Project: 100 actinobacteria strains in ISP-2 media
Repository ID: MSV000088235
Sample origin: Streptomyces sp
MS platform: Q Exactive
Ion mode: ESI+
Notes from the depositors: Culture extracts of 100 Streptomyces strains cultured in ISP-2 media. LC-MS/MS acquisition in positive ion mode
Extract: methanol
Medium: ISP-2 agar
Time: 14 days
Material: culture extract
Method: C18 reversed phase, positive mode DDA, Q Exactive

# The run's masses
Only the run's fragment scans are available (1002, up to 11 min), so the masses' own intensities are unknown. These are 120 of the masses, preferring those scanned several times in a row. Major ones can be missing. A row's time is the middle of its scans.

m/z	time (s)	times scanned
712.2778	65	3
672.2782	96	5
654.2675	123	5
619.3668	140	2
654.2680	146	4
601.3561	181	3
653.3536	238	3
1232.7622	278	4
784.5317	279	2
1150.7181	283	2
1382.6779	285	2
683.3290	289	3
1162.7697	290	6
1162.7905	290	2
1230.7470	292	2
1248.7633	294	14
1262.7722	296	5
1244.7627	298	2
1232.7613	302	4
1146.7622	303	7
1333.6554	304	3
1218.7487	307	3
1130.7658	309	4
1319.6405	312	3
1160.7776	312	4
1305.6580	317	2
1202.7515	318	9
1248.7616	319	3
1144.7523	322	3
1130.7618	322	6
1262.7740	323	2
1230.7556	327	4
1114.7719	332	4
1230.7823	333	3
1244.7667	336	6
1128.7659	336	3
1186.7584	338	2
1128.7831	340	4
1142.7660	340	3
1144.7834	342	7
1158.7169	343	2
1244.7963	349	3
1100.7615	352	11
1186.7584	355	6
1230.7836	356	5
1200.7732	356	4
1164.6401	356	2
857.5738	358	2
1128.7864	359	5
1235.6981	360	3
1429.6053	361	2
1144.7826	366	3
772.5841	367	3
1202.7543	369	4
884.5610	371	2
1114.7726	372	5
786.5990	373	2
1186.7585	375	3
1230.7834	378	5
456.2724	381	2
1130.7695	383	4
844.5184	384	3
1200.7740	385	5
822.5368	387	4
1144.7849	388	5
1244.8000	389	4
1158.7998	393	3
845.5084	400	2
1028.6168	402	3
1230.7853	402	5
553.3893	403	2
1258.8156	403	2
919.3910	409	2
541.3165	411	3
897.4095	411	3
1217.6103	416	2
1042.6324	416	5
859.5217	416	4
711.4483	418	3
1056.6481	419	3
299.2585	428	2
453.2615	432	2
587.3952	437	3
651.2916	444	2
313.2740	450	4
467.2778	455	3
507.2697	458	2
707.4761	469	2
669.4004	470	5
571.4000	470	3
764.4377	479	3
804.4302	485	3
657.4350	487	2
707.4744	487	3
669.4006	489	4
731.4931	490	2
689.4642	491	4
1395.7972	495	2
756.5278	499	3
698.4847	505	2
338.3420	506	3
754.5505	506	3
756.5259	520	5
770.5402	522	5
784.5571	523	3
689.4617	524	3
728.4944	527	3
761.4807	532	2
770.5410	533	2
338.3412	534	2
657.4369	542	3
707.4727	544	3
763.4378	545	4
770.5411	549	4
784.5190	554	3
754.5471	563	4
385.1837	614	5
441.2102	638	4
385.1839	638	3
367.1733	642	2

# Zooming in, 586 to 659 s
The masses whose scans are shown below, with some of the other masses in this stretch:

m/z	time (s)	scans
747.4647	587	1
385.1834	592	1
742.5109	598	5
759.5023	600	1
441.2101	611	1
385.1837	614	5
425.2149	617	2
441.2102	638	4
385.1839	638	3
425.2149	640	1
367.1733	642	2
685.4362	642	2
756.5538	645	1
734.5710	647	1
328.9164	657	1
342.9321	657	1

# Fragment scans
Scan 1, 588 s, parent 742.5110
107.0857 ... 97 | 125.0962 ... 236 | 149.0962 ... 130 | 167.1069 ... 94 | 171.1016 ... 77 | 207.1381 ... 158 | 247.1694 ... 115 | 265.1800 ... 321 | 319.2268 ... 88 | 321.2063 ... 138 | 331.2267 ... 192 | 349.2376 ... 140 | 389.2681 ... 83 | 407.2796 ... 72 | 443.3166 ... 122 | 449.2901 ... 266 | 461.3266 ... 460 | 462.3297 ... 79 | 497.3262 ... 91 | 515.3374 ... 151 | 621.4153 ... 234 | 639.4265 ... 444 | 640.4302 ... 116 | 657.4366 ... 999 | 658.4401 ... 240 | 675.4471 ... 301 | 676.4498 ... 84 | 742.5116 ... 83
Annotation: [M+NH4]+ of C40H68O11; best candidate, uncertain: Nigericin, COC1CC(CC2CCC(C)C(C(C)C(=O)O)O2)OC2(OC(C)(C3CCC(C)(C4OC(C5OC(O)(CO)C(C)CC5C)CC4C)O3)CC2C)C1C.
Ranked candidates for C40H68O11 [M+NH4]+: Nigericin, COC1CC(CC2CCC(C)C(C(C)C(=O)O)O2)OC2(OC(C)(C3CCC(C)(C4OC(C5OC(O)(CO)C(C)CC5C)CC4C)O3)CC2C)C1C (0.54); Abierixin, COC1CC(CC(O)CCC(C)C=C(C)C(=O)O)OC2(OC(C)(C3CCC(C)(C4OC(C5OC(O)(CO)C(C)CC5C)CC4C)O3)CC2C)C1C (0.14); none of these (0.32)
Assigned peaks: 107.0857 C8H11+; 125.0962 C8H13O+; 149.0962 C10H13O+; 167.1069 C10H15O2+; 171.1016 C9H15O3+; 207.1381 C13H19O2+; 247.1694 C16H23O2+; 265.1800 C16H25O3+; 319.2268 C20H31O3+; 321.2063 C19H29O4+; 331.2267 C21H31O3+; 349.2376 C21H33O4+; 389.2681 C24H37O4+; 407.2796 C24H39O5+; 449.2901 C26H41O6+; 461.3266 C28H45O5+; 639.4265 C39H59O7+; 657.4366 C39H61O8+; 675.4471 C39H63O9+; 742.5116 C40H72NO11+ (precursor)

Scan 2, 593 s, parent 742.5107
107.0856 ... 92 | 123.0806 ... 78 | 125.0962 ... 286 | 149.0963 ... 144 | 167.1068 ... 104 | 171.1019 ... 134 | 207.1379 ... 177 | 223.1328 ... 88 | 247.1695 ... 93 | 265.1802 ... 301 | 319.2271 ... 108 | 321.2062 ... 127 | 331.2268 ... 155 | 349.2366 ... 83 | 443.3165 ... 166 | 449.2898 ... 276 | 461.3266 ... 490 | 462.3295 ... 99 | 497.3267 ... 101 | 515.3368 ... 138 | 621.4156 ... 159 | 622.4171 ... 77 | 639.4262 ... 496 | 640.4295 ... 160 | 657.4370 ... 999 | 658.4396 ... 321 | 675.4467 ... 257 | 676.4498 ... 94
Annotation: [M+NH4]+ of C40H68O11; best candidate, uncertain: Nigericin, COC1CC(CC2CCC(C)C(C(C)C(=O)O)O2)OC2(OC(C)(C3CCC(C)(C4OC(C5OC(O)(CO)C(C)CC5C)CC4C)O3)CC2C)C1C.
Ranked candidates for C40H68O11 [M+NH4]+: Nigericin, COC1CC(CC2CCC(C)C(C(C)C(=O)O)O2)OC2(OC(C)(C3CCC(C)(C4OC(C5OC(O)(CO)C(C)CC5C)CC4C)O3)CC2C)C1C (0.54); Abierixin, COC1CC(CC(O)CCC(C)C=C(C)C(=O)O)OC2(OC(C)(C3CCC(C)(C4OC(C5OC(O)(CO)C(C)CC5C)CC4C)O3)CC2C)C1C (0.14); none of these (0.32)
Assigned peaks: 107.0856 C8H11+; 123.0806 C8H11O+; 125.0962 C8H13O+; 149.0963 C10H13O+; 167.1068 C10H15O2+; 171.1019 C9H15O3+; 207.1379 C13H19O2+; 223.1328 C13H19O3+; 247.1695 C16H23O2+; 265.1802 C16H25O3+; 319.2271 C20H31O3+; 321.2062 C19H29O4+; 331.2268 C21H31O3+; 349.2366 C21H33O4+; 449.2898 C26H41O6+; 461.3266 C28H45O5+; 639.4262 C39H59O7+; 657.4370 C39H61O8+; 675.4467 C39H63O9+

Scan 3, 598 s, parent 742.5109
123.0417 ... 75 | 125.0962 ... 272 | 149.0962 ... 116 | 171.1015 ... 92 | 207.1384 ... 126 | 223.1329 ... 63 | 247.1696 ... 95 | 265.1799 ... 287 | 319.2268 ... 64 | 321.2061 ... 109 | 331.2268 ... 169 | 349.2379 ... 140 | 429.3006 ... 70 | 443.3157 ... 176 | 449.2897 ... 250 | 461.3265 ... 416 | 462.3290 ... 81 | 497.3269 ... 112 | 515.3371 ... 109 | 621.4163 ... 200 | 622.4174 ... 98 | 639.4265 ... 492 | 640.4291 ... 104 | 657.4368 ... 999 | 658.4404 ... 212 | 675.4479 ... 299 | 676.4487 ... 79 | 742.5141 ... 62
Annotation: [M+NH4]+ of C40H68O11; best candidate, uncertain: Nigericin, COC1CC(CC2CCC(C)C(C(C)C(=O)O)O2)OC2(OC(C)(C3CCC(C)(C4OC(C5OC(O)(CO)C(C)CC5C)CC4C)O3)CC2C)C1C.
Ranked candidates for C40H68O11 [M+NH4]+: Nigericin, COC1CC(CC2CCC(C)C(C(C)C(=O)O)O2)OC2(OC(C)(C3CCC(C)(C4OC(C5OC(O)(CO)C(C)CC5C)CC4C)O3)CC2C)C1C (0.54); Abierixin, COC1CC(CC(O)CCC(C)C=C(C)C(=O)O)OC2(OC(C)(C3CCC(C)(C4OC(C5OC(O)(CO)C(C)CC5C)CC4C)O3)CC2C)C1C (0.14); none of these (0.32)
Assigned peaks: 125.0962 C8H13O+; 149.0962 C10H13O+; 171.1015 C9H15O3+; 207.1384 C13H19O2+; 223.1329 C13H19O3+; 247.1696 C16H23O2+; 265.1799 C16H25O3+; 319.2268 C20H31O3+; 321.2061 C19H29O4+; 331.2268 C21H31O3+; 349.2379 C21H33O4+; 449.2897 C26H41O6+; 461.3265 C28H45O5+; 639.4265 C39H59O7+; 657.4368 C39H61O8+; 675.4479 C39H63O9+; 742.5141 C40H72NO11+ (precursor)

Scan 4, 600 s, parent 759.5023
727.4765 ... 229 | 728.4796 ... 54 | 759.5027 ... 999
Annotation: Ion formula C42H72NaO10+; adduct and structure open.
Assigned peaks: 727.4765 C41H68NaO9+; 759.5027 C42H72NaO10+ (precursor)

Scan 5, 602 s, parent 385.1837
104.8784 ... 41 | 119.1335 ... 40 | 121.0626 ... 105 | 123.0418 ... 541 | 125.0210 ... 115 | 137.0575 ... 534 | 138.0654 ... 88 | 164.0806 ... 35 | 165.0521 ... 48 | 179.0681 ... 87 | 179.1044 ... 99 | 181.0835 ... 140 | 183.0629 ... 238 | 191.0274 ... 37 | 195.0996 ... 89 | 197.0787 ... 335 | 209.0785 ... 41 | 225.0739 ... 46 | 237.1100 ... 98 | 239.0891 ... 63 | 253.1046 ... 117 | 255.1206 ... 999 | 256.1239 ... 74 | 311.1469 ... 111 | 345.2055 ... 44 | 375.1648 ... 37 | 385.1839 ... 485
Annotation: Tentative composition C17H30NaO8+.
Assigned peaks: 121.0626 C6H10NaO+; 123.0418 C5H8NaO2+; 125.0210 C4H6NaO3+; 137.0575 C6H10NaO2+; 165.0521 C7H10NaO3+; 179.0681 C8H12NaO3+; 179.1044 C9H16NaO2+; 181.0835 C8H14NaO3+; 183.0629 C7H12NaO4+; 195.0996 C9H16NaO3+; 197.0787 C8H14NaO4+; 209.0785 C9H14NaO4+; 225.0739 C9H14NaO5+; 237.1100 C11H18NaO4+; 239.0891 C10H16NaO5+; 253.1046 C11H18NaO5+; 255.1206 C11H20NaO5+; 311.1469 C14H24NaO6+; 385.1839 C17H30NaO8+ (precursor)

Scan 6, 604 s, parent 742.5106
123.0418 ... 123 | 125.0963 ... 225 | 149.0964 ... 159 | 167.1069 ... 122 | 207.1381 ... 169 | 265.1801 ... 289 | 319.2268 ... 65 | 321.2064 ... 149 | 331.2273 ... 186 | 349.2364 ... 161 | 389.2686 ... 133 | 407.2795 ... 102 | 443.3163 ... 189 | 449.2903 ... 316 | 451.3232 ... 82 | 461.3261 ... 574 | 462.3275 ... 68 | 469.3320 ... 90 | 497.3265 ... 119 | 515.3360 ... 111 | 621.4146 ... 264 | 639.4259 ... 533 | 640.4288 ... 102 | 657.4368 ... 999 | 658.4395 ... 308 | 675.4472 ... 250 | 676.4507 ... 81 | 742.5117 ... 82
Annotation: [M+NH4]+ of C40H68O11; best candidate, uncertain: Nigericin, COC1CC(CC2CCC(C)C(C(C)C(=O)O)O2)OC2(OC(C)(C3CCC(C)(C4OC(C5OC(O)(CO)C(C)CC5C)CC4C)O3)CC2C)C1C.
Ranked candidates for C40H68O11 [M+NH4]+: Nigericin, COC1CC(CC2CCC(C)C(C(C)C(=O)O)O2)OC2(OC(C)(C3CCC(C)(C4OC(C5OC(O)(CO)C(C)CC5C)CC4C)O3)CC2C)C1C (0.53); Abierixin, COC1CC(CC(O)CCC(C)C=C(C)C(=O)O)OC2(OC(C)(C3CCC(C)(C4OC(C5OC(O)(CO)C(C)CC5C)CC4C)O3)CC2C)C1C (0.14); none of these (0.33)
Assigned peaks: 125.0963 C8H13O+; 149.0964 C10H13O+; 167.1069 C10H15O2+; 207.1381 C13H19O2+; 265.1801 C16H25O3+; 319.2268 C20H31O3+; 321.2064 C19H29O4+; 331.2273 C21H31O3+; 349.2364 C21H33O4+; 389.2686 C24H37O4+; 407.2795 C24H39O5+; 449.2903 C26H41O6+; 461.3261 C28H45O5+; 639.4259 C39H59O7+; 657.4368 C39H61O8+; 675.4472 C39H63O9+; 742.5117 C40H72NO11+ (precursor)

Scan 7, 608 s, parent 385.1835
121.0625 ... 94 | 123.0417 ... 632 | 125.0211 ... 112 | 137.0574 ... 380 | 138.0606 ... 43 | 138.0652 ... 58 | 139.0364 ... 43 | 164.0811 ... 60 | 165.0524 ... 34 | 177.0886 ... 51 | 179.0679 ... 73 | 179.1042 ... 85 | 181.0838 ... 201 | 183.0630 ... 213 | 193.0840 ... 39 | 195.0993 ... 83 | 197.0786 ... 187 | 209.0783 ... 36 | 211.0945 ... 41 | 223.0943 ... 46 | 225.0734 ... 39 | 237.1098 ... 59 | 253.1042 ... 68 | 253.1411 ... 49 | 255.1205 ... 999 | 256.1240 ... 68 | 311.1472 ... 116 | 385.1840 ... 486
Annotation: Tentative composition C17H30NaO8+.
Assigned peaks: 121.0625 C6H10NaO+; 123.0417 C5H8NaO2+; 125.0211 C4H6NaO3+; 137.0574 C6H10NaO2+; 139.0364 C5H8NaO3+; 177.0886 C9H14NaO2+; 179.0679 C8H12NaO3+; 179.1042 C9H16NaO2+; 181.0838 C8H14NaO3+; 183.0630 C7H12NaO4+; 195.0993 C9H16NaO3+; 197.0786 C8H14NaO4+; 211.0945 C9H16NaO4+; 223.0943 C10H16NaO4+; 237.1098 C11H18NaO4+; 253.1042 C11H18NaO5+; 253.1411 C12H22NaO4+; 255.1205 C11H20NaO5+; 311.1472 C14H24NaO6+; 385.1840 C17H30NaO8+ (precursor)

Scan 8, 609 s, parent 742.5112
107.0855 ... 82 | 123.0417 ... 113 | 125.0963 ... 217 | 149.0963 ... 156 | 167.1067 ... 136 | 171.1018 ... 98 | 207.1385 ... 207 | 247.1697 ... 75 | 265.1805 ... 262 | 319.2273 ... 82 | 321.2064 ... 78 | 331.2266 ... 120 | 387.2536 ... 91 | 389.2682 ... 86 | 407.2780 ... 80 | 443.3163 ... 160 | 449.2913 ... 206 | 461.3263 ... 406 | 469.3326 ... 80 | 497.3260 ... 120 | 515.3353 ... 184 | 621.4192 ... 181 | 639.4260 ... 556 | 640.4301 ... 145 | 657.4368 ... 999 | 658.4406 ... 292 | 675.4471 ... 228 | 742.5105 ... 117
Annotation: [M+NH4]+ of C40H68O11; best candidate, uncertain: Nigericin, COC1CC(CC2CCC(C)C(C(C)C(=O)O)O2)OC2(OC(C)(C3CCC(C)(C4OC(C5OC(O)(CO)C(C)CC5C)CC4C)O3)CC2C)C1C.
Ranked candidates for C40H68O11 [M+NH4]+: Nigericin, COC1CC(CC2CCC(C)C(C(C)C(=O)O)O2)OC2(OC(C)(C3CCC(C)(C4OC(C5OC(O)(CO)C(C)CC5C)CC4C)O3)CC2C)C1C (0.53); Abierixin, COC1CC(CC(O)CCC(C)C=C(C)C(=O)O)OC2(OC(C)(C3CCC(C)(C4OC(C5OC(O)(CO)C(C)CC5C)CC4C)O3)CC2C)C1C (0.14); none of these (0.33)
Assigned peaks: 107.0855 C8H11+; 125.0963 C8H13O+; 149.0963 C10H13O+; 167.1067 C10H15O2+; 171.1018 C9H15O3+; 207.1385 C13H19O2+; 247.1697 C16H23O2+; 265.1805 C16H25O3+; 319.2273 C20H31O3+; 321.2064 C19H29O4+; 331.2266 C21H31O3+; 387.2536 C24H35O4+; 389.2682 C24H37O4+; 407.2780 C24H39O5+; 449.2913 C26H41O6+; 461.3263 C28H45O5+; 621.4192 C32H61O11+; 639.4260 C39H59O7+; 657.4368 C39H61O8+; 675.4471 C39H63O9+; 742.5105 C40H72NO11+ (precursor)

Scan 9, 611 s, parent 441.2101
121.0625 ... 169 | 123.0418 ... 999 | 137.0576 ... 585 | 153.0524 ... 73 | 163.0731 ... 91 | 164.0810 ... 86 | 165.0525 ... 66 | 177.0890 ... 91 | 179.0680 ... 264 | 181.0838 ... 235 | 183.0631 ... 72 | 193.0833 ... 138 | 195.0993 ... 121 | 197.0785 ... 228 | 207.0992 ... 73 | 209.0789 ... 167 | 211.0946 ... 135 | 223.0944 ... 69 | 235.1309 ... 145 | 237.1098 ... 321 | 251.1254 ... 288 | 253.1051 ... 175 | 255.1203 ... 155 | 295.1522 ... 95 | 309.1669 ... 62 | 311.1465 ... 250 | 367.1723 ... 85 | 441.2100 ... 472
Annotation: Ion C20H34NaO9+, likely [M+Na]+ of C20H34O9; structure open.
Assigned peaks: 121.0625 C6H10NaO+; 123.0418 C5H8NaO2+; 137.0576 C6H10NaO2+; 153.0524 C6H10NaO3+; 163.0731 C8H12NaO2+; 165.0525 C7H10NaO3+; 177.0890 C9H14NaO2+; 179.0680 C8H12NaO3+; 181.0838 C8H14NaO3+; 183.0631 C7H12NaO4+; 193.0833 C9H14NaO3+; 195.0993 C9H16NaO3+; 197.0785 C8H14NaO4+; 207.0992 C10H16NaO3+; 209.0789 C9H14NaO4+; 211.0946 C9H16NaO4+; 223.0944 C10H16NaO4+; 235.1309 C12H20NaO3+; 237.1098 C11H18NaO4+; 251.1254 C12H20NaO4+; 253.1051 C11H18NaO5+; 255.1203 C11H20NaO5+; 295.1522 C14H24NaO5+; 309.1669 C15H26NaO5+; 311.1465 C14H24NaO6+; 367.1723 C17H28NaO7+; 441.2100 C20H34NaO9+ (precursor)

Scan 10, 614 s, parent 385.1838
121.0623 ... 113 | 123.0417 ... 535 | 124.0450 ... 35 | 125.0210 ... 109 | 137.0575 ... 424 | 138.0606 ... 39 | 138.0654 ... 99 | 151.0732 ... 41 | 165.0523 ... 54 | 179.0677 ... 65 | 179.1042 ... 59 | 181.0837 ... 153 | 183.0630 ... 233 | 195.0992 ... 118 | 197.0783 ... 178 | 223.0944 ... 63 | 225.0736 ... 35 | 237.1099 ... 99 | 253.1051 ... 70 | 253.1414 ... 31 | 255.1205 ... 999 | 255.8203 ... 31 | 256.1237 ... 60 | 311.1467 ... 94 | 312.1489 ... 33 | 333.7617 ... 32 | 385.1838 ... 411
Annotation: Tentative composition C17H30NaO8+.
Assigned peaks: 121.0623 C6H10NaO+; 123.0417 C5H8NaO2+; 125.0210 C4H6NaO3+; 137.0575 C6H10NaO2+; 151.0732 C7H12NaO2+; 165.0523 C7H10NaO3+; 179.0677 C8H12NaO3+; 179.1042 C9H16NaO2+; 181.0837 C8H14NaO3+; 183.0630 C7H12NaO4+; 195.0992 C9H16NaO3+; 197.0783 C8H14NaO4+; 223.0944 C10H16NaO4+; 237.1099 C11H18NaO4+; 253.1051 C11H18NaO5+; 255.1205 C11H20NaO5+; 311.1467 C14H24NaO6+; 385.1838 C17H30NaO8+ (precursor)

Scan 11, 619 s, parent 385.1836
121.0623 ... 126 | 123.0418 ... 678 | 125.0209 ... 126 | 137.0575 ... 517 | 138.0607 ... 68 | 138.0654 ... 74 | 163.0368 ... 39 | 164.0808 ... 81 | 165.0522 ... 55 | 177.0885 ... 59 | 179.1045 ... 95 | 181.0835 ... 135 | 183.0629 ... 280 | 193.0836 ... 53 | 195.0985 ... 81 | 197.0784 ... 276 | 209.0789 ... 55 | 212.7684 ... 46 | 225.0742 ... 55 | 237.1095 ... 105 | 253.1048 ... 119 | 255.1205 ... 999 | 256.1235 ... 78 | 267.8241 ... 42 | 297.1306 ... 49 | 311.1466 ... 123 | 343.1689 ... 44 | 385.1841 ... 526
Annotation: Tentative composition C17H30NaO8+.
Assigned peaks: 121.0623 C6H10NaO+; 123.0418 C5H8NaO2+; 125.0209 C4H6NaO3+; 137.0575 C6H10NaO2+; 165.0522 C7H10NaO3+; 177.0885 C9H14NaO2+; 179.1045 C9H16NaO2+; 181.0835 C8H14NaO3+; 183.0629 C7H12NaO4+; 193.0836 C9H14NaO3+; 195.0985 C9H16NaO3+; 197.0784 C8H14NaO4+; 209.0789 C9H14NaO4+; 225.0742 C9H14NaO5+; 237.1095 C11H18NaO4+; 253.1048 C11H18NaO5+; 255.1205 C11H20NaO5+; 297.1306 C13H22NaO6+; 311.1466 C14H24NaO6+; 385.1841 C17H30NaO8+ (precursor)

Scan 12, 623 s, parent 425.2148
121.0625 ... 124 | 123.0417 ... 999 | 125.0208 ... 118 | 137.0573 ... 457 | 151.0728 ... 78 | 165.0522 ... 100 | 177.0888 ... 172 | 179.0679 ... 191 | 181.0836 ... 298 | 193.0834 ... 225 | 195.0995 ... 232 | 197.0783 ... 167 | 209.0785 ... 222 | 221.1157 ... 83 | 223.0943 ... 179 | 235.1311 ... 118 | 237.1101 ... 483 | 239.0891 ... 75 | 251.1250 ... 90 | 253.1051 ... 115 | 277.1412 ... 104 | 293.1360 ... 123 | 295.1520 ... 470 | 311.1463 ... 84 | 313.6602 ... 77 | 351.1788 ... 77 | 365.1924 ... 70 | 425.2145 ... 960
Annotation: Ion C20H34NaO8+, likely [M+Na]+ of C20H34O8; structure open.
Assigned peaks: 121.0625 C6H10NaO+; 123.0417 C5H8NaO2+; 125.0208 C4H6NaO3+; 137.0573 C6H10NaO2+; 151.0728 C7H12NaO2+; 165.0522 C7H10NaO3+; 177.0888 C9H14NaO2+; 179.0679 C8H12NaO3+; 181.0836 C8H14NaO3+; 193.0834 C9H14NaO3+; 195.0995 C9H16NaO3+; 197.0783 C8H14NaO4+; 209.0785 C9H14NaO4+; 221.1157 C11H18NaO3+; 223.0943 C10H16NaO4+; 235.1311 C12H20NaO3+; 237.1101 C11H18NaO4+; 239.0891 C10H16NaO5+; 251.1250 C12H20NaO4+; 253.1051 C11H18NaO5+; 277.1412 C14H22NaO4+; 293.1360 C14H22NaO5+; 295.1520 C14H24NaO5+; 311.1463 C14H24NaO6+; 365.1924 C18H30NaO6+; 425.2145 C20H34NaO8+ (precursor)

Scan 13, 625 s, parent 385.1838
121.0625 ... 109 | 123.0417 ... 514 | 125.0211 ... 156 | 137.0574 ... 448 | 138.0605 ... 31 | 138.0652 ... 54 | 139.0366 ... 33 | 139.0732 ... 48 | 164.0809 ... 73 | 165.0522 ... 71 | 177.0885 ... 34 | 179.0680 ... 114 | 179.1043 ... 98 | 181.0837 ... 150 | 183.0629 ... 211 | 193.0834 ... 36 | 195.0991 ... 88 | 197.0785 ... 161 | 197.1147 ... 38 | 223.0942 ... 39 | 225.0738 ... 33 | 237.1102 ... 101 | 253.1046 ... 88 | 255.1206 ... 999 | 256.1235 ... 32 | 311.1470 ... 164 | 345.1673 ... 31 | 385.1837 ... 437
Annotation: Tentative composition C17H30NaO8+.
Assigned peaks: 121.0625 C6H10NaO+; 123.0417 C5H8NaO2+; 125.0211 C4H6NaO3+; 137.0574 C6H10NaO2+; 139.0732 C6H12NaO2+; 165.0522 C7H10NaO3+; 179.0680 C8H12NaO3+; 179.1043 C9H16NaO2+; 181.0837 C8H14NaO3+; 183.0629 C7H12NaO4+; 195.0991 C9H16NaO3+; 197.0785 C8H14NaO4+; 237.1102 C11H18NaO4+; 253.1046 C11H18NaO5+; 255.1206 C11H20NaO5+; 311.1470 C14H24NaO6+; 385.1837 C17H30NaO8+ (precursor)

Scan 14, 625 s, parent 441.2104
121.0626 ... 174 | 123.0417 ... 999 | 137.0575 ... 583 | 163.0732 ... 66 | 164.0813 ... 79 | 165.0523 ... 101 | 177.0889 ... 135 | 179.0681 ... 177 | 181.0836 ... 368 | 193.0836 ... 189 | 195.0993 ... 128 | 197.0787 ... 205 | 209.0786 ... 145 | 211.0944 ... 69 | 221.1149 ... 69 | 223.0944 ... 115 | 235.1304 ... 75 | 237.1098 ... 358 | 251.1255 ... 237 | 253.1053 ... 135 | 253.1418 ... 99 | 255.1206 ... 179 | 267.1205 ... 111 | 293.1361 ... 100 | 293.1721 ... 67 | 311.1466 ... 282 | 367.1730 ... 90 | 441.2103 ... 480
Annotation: Ion C20H34NaO9+, likely [M+Na]+ of C20H34O9; structure open.
Assigned peaks: 121.0626 C6H10NaO+; 123.0417 C5H8NaO2+; 137.0575 C6H10NaO2+; 163.0732 C8H12NaO2+; 165.0523 C7H10NaO3+; 177.0889 C9H14NaO2+; 179.0681 C8H12NaO3+; 181.0836 C8H14NaO3+; 193.0836 C9H14NaO3+; 195.0993 C9H16NaO3+; 197.0787 C8H14NaO4+; 209.0786 C9H14NaO4+; 211.0944 C9H16NaO4+; 221.1149 C11H18NaO3+; 223.0944 C10H16NaO4+; 235.1304 C12H20NaO3+; 237.1098 C11H18NaO4+; 251.1255 C12H20NaO4+; 253.1053 C11H18NaO5+; 253.1418 C12H22NaO4+; 255.1206 C11H20NaO5+; 267.1205 C12H20NaO5+; 293.1361 C14H22NaO5+; 293.1721 C15H26NaO4+; 311.1466 C14H24NaO6+; 367.1730 C17H28NaO7+; 441.2103 C20H34NaO9+ (precursor)

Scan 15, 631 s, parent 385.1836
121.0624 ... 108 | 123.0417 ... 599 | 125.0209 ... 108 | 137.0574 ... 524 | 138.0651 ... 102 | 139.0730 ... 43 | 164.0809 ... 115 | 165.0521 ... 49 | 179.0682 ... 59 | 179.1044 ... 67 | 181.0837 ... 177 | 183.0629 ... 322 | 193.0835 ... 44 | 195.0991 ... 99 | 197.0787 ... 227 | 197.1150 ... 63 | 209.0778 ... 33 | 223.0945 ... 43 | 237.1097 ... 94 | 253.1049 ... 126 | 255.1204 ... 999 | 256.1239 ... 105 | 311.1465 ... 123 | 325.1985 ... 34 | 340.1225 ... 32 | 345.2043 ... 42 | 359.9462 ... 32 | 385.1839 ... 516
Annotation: Tentative composition C17H30NaO8+.
Assigned peaks: 121.0624 C6H10NaO+; 123.0417 C5H8NaO2+; 125.0209 C4H6NaO3+; 137.0574 C6H10NaO2+; 139.0730 C6H12NaO2+; 165.0521 C7H10NaO3+; 179.0682 C8H12NaO3+; 179.1044 C9H16NaO2+; 181.0837 C8H14NaO3+; 183.0629 C7H12NaO4+; 193.0835 C9H14NaO3+; 195.0991 C9H16NaO3+; 197.0787 C8H14NaO4+; 197.1150 C9H18NaO3+; 223.0945 C10H16NaO4+; 237.1097 C11H18NaO4+; 253.1049 C11H18NaO5+; 255.1204 C11H20NaO5+; 311.1465 C14H24NaO6+; 385.1839 C17H30NaO8+ (precursor)

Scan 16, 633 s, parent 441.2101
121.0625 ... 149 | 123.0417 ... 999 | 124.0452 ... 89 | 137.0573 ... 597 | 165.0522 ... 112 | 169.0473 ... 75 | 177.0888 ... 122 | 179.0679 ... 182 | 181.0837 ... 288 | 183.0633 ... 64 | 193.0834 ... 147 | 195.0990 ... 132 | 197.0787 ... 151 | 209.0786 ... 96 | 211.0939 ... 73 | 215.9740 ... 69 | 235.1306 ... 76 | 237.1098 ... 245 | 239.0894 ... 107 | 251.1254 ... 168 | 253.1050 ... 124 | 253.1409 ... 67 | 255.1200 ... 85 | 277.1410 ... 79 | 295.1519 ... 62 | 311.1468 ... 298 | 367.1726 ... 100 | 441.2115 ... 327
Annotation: Ion C20H34NaO9+, likely [M+Na]+ of C20H34O9; structure open.
Assigned peaks: 121.0625 C6H10NaO+; 123.0417 C5H8NaO2+; 137.0573 C6H10NaO2+; 165.0522 C7H10NaO3+; 169.0473 C6H10NaO4+; 177.0888 C9H14NaO2+; 179.0679 C8H12NaO3+; 181.0837 C8H14NaO3+; 183.0633 C7H12NaO4+; 193.0834 C9H14NaO3+; 195.0990 C9H16NaO3+; 197.0787 C8H14NaO4+; 209.0786 C9H14NaO4+; 211.0939 C9H16NaO4+; 235.1306 C12H20NaO3+; 237.1098 C11H18NaO4+; 239.0894 C10H16NaO5+; 251.1254 C12H20NaO4+; 253.1050 C11H18NaO5+; 253.1409 C12H22NaO4+; 255.1200 C11H20NaO5+; 277.1410 C14H22NaO4+; 295.1519 C14H24NaO5+; 311.1468 C14H24NaO6+; 367.1726 C17H28NaO7+; 441.2115 C20H34NaO9+ (precursor)

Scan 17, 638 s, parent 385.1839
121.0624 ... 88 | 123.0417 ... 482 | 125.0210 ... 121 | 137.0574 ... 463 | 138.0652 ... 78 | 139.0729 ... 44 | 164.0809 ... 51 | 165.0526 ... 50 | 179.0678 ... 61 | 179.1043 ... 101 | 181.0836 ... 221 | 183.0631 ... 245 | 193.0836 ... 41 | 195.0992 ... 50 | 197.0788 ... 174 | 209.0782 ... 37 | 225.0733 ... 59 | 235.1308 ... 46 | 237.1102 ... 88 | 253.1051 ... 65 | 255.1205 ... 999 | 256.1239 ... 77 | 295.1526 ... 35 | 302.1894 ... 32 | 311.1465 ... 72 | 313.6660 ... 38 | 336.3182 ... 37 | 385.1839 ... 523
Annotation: Tentative composition C17H30NaO8+.
Assigned peaks: 121.0624 C6H10NaO+; 123.0417 C5H8NaO2+; 125.0210 C4H6NaO3+; 137.0574 C6H10NaO2+; 139.0729 C6H12NaO2+; 165.0526 C7H10NaO3+; 179.0678 C8H12NaO3+; 179.1043 C9H16NaO2+; 181.0836 C8H14NaO3+; 183.0631 C7H12NaO4+; 193.0836 C9H14NaO3+; 195.0992 C9H16NaO3+; 197.0788 C8H14NaO4+; 225.0733 C9H14NaO5+; 235.1308 C12H20NaO3+; 237.1102 C11H18NaO4+; 253.1051 C11H18NaO5+; 255.1205 C11H20NaO5+; 311.1465 C14H24NaO6+; 385.1839 C17H30NaO8+ (precursor)

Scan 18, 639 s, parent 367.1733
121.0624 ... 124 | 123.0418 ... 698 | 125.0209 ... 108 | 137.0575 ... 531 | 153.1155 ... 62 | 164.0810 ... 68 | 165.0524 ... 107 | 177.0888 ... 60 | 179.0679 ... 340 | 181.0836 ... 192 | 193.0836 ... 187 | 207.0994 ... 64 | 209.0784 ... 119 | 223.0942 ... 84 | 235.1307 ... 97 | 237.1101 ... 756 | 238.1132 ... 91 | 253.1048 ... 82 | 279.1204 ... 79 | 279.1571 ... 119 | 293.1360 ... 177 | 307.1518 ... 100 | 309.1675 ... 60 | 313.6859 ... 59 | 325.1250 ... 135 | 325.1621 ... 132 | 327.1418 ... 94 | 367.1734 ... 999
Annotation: Ion C17H28NaO7+, likely [M+Na]+ of C17H28O7; structure open.
Assigned peaks: 121.0624 C6H10NaO+; 123.0418 C5H8NaO2+; 125.0209 C4H6NaO3+; 137.0575 C6H10NaO2+; 165.0524 C7H10NaO3+; 177.0888 C9H14NaO2+; 179.0679 C8H12NaO3+; 181.0836 C8H14NaO3+; 193.0836 C9H14NaO3+; 207.0994 C10H16NaO3+; 209.0784 C9H14NaO4+; 223.0942 C10H16NaO4+; 235.1307 C12H20NaO3+; 237.1101 C11H18NaO4+; 253.1048 C11H18NaO5+; 279.1204 C13H20NaO5+; 279.1571 C14H24NaO4+; 293.1360 C14H22NaO5+; 307.1518 C15H24NaO5+; 309.1675 C15H26NaO5+; 325.1250 C14H22NaO7+; 325.1621 C15H26NaO6+; 327.1418 C14H24NaO7+; 367.1734 C17H28NaO7+ (precursor)

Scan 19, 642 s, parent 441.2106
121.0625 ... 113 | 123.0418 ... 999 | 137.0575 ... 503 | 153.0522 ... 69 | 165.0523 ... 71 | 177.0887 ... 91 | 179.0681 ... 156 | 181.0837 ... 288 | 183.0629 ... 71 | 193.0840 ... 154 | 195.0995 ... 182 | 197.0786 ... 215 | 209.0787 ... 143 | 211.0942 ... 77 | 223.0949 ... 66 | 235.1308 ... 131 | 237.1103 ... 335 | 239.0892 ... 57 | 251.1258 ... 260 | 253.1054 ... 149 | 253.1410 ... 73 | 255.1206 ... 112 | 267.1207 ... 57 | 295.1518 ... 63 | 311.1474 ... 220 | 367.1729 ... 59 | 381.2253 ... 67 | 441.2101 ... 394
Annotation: Ion C20H34NaO9+, likely [M+Na]+ of C20H34O9; structure open.
Assigned peaks: 121.0625 C6H10NaO+; 123.0418 C5H8NaO2+; 137.0575 C6H10NaO2+; 153.0522 C6H10NaO3+; 165.0523 C7H10NaO3+; 177.0887 C9H14NaO2+; 179.0681 C8H12NaO3+; 181.0837 C8H14NaO3+; 183.0629 C7H12NaO4+; 193.0840 C9H14NaO3+; 195.0995 C9H16NaO3+; 197.0786 C8H14NaO4+; 209.0787 C9H14NaO4+; 211.0942 C9H16NaO4+; 223.0949 C10H16NaO4+; 235.1308 C12H20NaO3+; 237.1103 C11H18NaO4+; 239.0892 C10H16NaO5+; 251.1258 C12H20NaO4+; 253.1054 C11H18NaO5+; 253.1410 C12H22NaO4+; 255.1206 C11H20NaO5+; 267.1207 C12H20NaO5+; 295.1518 C14H24NaO5+; 311.1474 C14H24NaO6+; 367.1729 C17H28NaO7+; 441.2101 C20H34NaO9+ (precursor)

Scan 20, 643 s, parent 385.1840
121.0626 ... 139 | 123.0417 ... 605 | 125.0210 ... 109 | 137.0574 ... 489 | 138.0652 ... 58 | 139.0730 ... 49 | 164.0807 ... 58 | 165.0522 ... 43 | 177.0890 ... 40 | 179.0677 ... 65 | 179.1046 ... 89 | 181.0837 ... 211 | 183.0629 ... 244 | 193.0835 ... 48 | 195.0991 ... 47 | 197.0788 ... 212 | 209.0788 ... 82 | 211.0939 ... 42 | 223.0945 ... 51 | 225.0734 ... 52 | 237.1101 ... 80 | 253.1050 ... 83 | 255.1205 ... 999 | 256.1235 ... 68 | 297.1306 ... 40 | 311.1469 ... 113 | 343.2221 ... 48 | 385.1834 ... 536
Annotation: Tentative composition C17H30NaO8+.
Assigned peaks: 121.0626 C6H10NaO+; 123.0417 C5H8NaO2+; 125.0210 C4H6NaO3+; 137.0574 C6H10NaO2+; 139.0730 C6H12NaO2+; 165.0522 C7H10NaO3+; 179.0677 C8H12NaO3+; 179.1046 C9H16NaO2+; 181.0837 C8H14NaO3+; 183.0629 C7H12NaO4+; 193.0835 C9H14NaO3+; 195.0991 C9H16NaO3+; 197.0788 C8H14NaO4+; 209.0788 C9H14NaO4+; 211.0939 C9H16NaO4+; 223.0945 C10H16NaO4+; 225.0734 C9H14NaO5+; 237.1101 C11H18NaO4+; 253.1050 C11H18NaO5+; 255.1205 C11H20NaO5+; 297.1306 C13H22NaO6+; 311.1469 C14H24NaO6+; 385.1834 C17H30NaO8+ (precursor)

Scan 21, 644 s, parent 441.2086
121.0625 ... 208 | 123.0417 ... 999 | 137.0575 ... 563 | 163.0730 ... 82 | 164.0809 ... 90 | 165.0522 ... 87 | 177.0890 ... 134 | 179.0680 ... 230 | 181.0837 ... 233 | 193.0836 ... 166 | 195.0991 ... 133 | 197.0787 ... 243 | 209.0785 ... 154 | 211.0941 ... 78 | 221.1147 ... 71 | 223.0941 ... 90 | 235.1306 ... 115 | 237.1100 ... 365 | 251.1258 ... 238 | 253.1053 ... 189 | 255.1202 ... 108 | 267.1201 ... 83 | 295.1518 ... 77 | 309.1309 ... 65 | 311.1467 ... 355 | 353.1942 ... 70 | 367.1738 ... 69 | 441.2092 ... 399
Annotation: Ion C20H34NaO9+, likely [M+Na]+ of C20H34O9; structure open.
Assigned peaks: 121.0625 C6H10NaO+; 123.0417 C5H8NaO2+; 137.0575 C6H10NaO2+; 163.0730 C8H12NaO2+; 165.0522 C7H10NaO3+; 177.0890 C9H14NaO2+; 179.0680 C8H12NaO3+; 181.0837 C8H14NaO3+; 193.0836 C9H14NaO3+; 195.0991 C9H16NaO3+; 197.0787 C8H14NaO4+; 209.0785 C9H14NaO4+; 211.0941 C9H16NaO4+; 221.1147 C11H18NaO3+; 223.0941 C10H16NaO4+; 235.1306 C12H20NaO3+; 237.1100 C11H18NaO4+; 251.1258 C12H20NaO4+; 253.1053 C11H18NaO5+; 255.1202 C11H20NaO5+; 267.1201 C12H20NaO5+; 295.1518 C14H24NaO5+; 309.1309 C14H22NaO6+; 311.1467 C14H24NaO6+; 353.1942 C17H30NaO6+; 441.2092 C20H34NaO9+ (precursor)

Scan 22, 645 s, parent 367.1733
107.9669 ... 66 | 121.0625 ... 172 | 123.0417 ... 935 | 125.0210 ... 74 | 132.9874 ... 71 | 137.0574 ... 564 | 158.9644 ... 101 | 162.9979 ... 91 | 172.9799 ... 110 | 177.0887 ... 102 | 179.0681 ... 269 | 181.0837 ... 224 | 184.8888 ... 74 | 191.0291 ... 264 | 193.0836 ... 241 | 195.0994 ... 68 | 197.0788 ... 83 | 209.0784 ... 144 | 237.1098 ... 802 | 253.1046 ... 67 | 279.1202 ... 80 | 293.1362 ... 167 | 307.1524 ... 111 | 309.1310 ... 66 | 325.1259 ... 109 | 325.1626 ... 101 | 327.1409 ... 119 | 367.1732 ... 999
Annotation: Ion C17H28NaO7+, likely [M+Na]+ of C17H28O7; structure open.
Assigned peaks: 121.0625 C6H10NaO+; 123.0417 C5H8NaO2+; 125.0210 C4H6NaO3+; 137.0574 C6H10NaO2+; 177.0887 C9H14NaO2+; 179.0681 C8H12NaO3+; 181.0837 C8H14NaO3+; 193.0836 C9H14NaO3+; 195.0994 C9H16NaO3+; 197.0788 C8H14NaO4+; 209.0784 C9H14NaO4+; 237.1098 C11H18NaO4+; 253.1046 C11H18NaO5+; 279.1202 C13H20NaO5+; 293.1362 C14H22NaO5+; 307.1524 C15H24NaO5+; 309.1310 C14H22NaO6+; 325.1259 C14H22NaO7+; 325.1626 C15H26NaO6+; 327.1409 C14H24NaO7+; 367.1732 C17H28NaO7+ (precursor)

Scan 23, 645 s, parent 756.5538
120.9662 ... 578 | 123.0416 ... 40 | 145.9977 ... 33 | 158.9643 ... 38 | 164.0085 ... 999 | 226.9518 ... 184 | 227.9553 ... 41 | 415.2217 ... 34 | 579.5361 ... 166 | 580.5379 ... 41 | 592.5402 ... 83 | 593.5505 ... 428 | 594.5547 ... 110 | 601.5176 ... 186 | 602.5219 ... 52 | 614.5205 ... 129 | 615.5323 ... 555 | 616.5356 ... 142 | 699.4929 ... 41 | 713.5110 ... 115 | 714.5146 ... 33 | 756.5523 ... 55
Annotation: Ion C40H80NNaO8P+, likely [M+Na]+ of C40H80NO8P; structure open.
Assigned peaks: 164.0085 C2H8NNaO4P+; 579.5361 C37H71O4+; 615.5323 C38H72NaO4+; 699.4929 C37H73NaO8P+; 713.5110 C38H75NaO8P+; 756.5523 C40H80NNaO8P+ (precursor)

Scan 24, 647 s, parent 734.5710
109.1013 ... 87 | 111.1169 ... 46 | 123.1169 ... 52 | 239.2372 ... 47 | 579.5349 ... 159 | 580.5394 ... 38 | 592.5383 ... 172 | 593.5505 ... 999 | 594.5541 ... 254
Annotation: Elutes with scan 23, and together they fit one molecule, C40H80NO8P, as [M+Na]+ there and [M+H]+ here. Lipid: PE 35:0 (C40H80NO8P, [M+H]+).
Assigned peaks: 109.1013 C8H13+; 111.1169 C8H15+; 123.1169 C9H15+; 239.2372 C16H31O+; 579.5349 C37H71O4+; 593.5505 C38H73O4+

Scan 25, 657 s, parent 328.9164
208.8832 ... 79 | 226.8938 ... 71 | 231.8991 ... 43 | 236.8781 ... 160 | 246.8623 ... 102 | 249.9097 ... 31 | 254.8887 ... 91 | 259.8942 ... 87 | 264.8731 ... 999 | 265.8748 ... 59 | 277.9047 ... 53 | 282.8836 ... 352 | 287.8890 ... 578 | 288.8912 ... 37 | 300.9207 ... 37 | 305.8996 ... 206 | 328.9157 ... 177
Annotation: Likely inorganic or metal-containing ion.

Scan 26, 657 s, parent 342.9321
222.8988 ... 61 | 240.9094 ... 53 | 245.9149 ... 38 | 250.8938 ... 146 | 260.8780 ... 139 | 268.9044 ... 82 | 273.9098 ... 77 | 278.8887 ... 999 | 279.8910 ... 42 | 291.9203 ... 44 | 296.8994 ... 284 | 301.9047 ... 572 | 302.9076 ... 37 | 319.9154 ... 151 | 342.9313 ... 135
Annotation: Likely inorganic or metal-containing ion.

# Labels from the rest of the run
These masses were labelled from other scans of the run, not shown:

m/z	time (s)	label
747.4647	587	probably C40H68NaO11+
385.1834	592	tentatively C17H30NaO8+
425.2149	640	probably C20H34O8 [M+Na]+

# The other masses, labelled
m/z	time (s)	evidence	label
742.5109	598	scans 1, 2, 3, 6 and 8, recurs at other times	tentatively Nigericin, C40H68O11 [M+NH4]+ (perhaps background, or a peak's tail)
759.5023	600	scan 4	C42H72NaO10+
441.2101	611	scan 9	probably C20H34O9 [M+Na]+
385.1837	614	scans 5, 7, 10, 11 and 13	tentatively C17H30NaO8+
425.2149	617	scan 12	probably C20H34O8 [M+Na]+
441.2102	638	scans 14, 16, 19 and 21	probably C20H34O9 [M+Na]+
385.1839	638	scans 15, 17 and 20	tentatively C17H30NaO8+
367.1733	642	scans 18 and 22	probably C17H28O7 [M+Na]+
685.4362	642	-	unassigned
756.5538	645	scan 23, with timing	probably [M+Na]+ of the molecule that gives 734.5710 (PE 35:0)
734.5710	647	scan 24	PE 35:0, C40H80NO8P [M+H]+
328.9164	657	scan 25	probably an inorganic or metal-containing ion
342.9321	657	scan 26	probably an inorganic or metal-containing ion

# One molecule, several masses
- At 647 s, 2 masses probably come from one molecule, PE 35:0 (C40H80NO8P): 734.5710 [M+H]+ and 756.5538 [M+Na]+.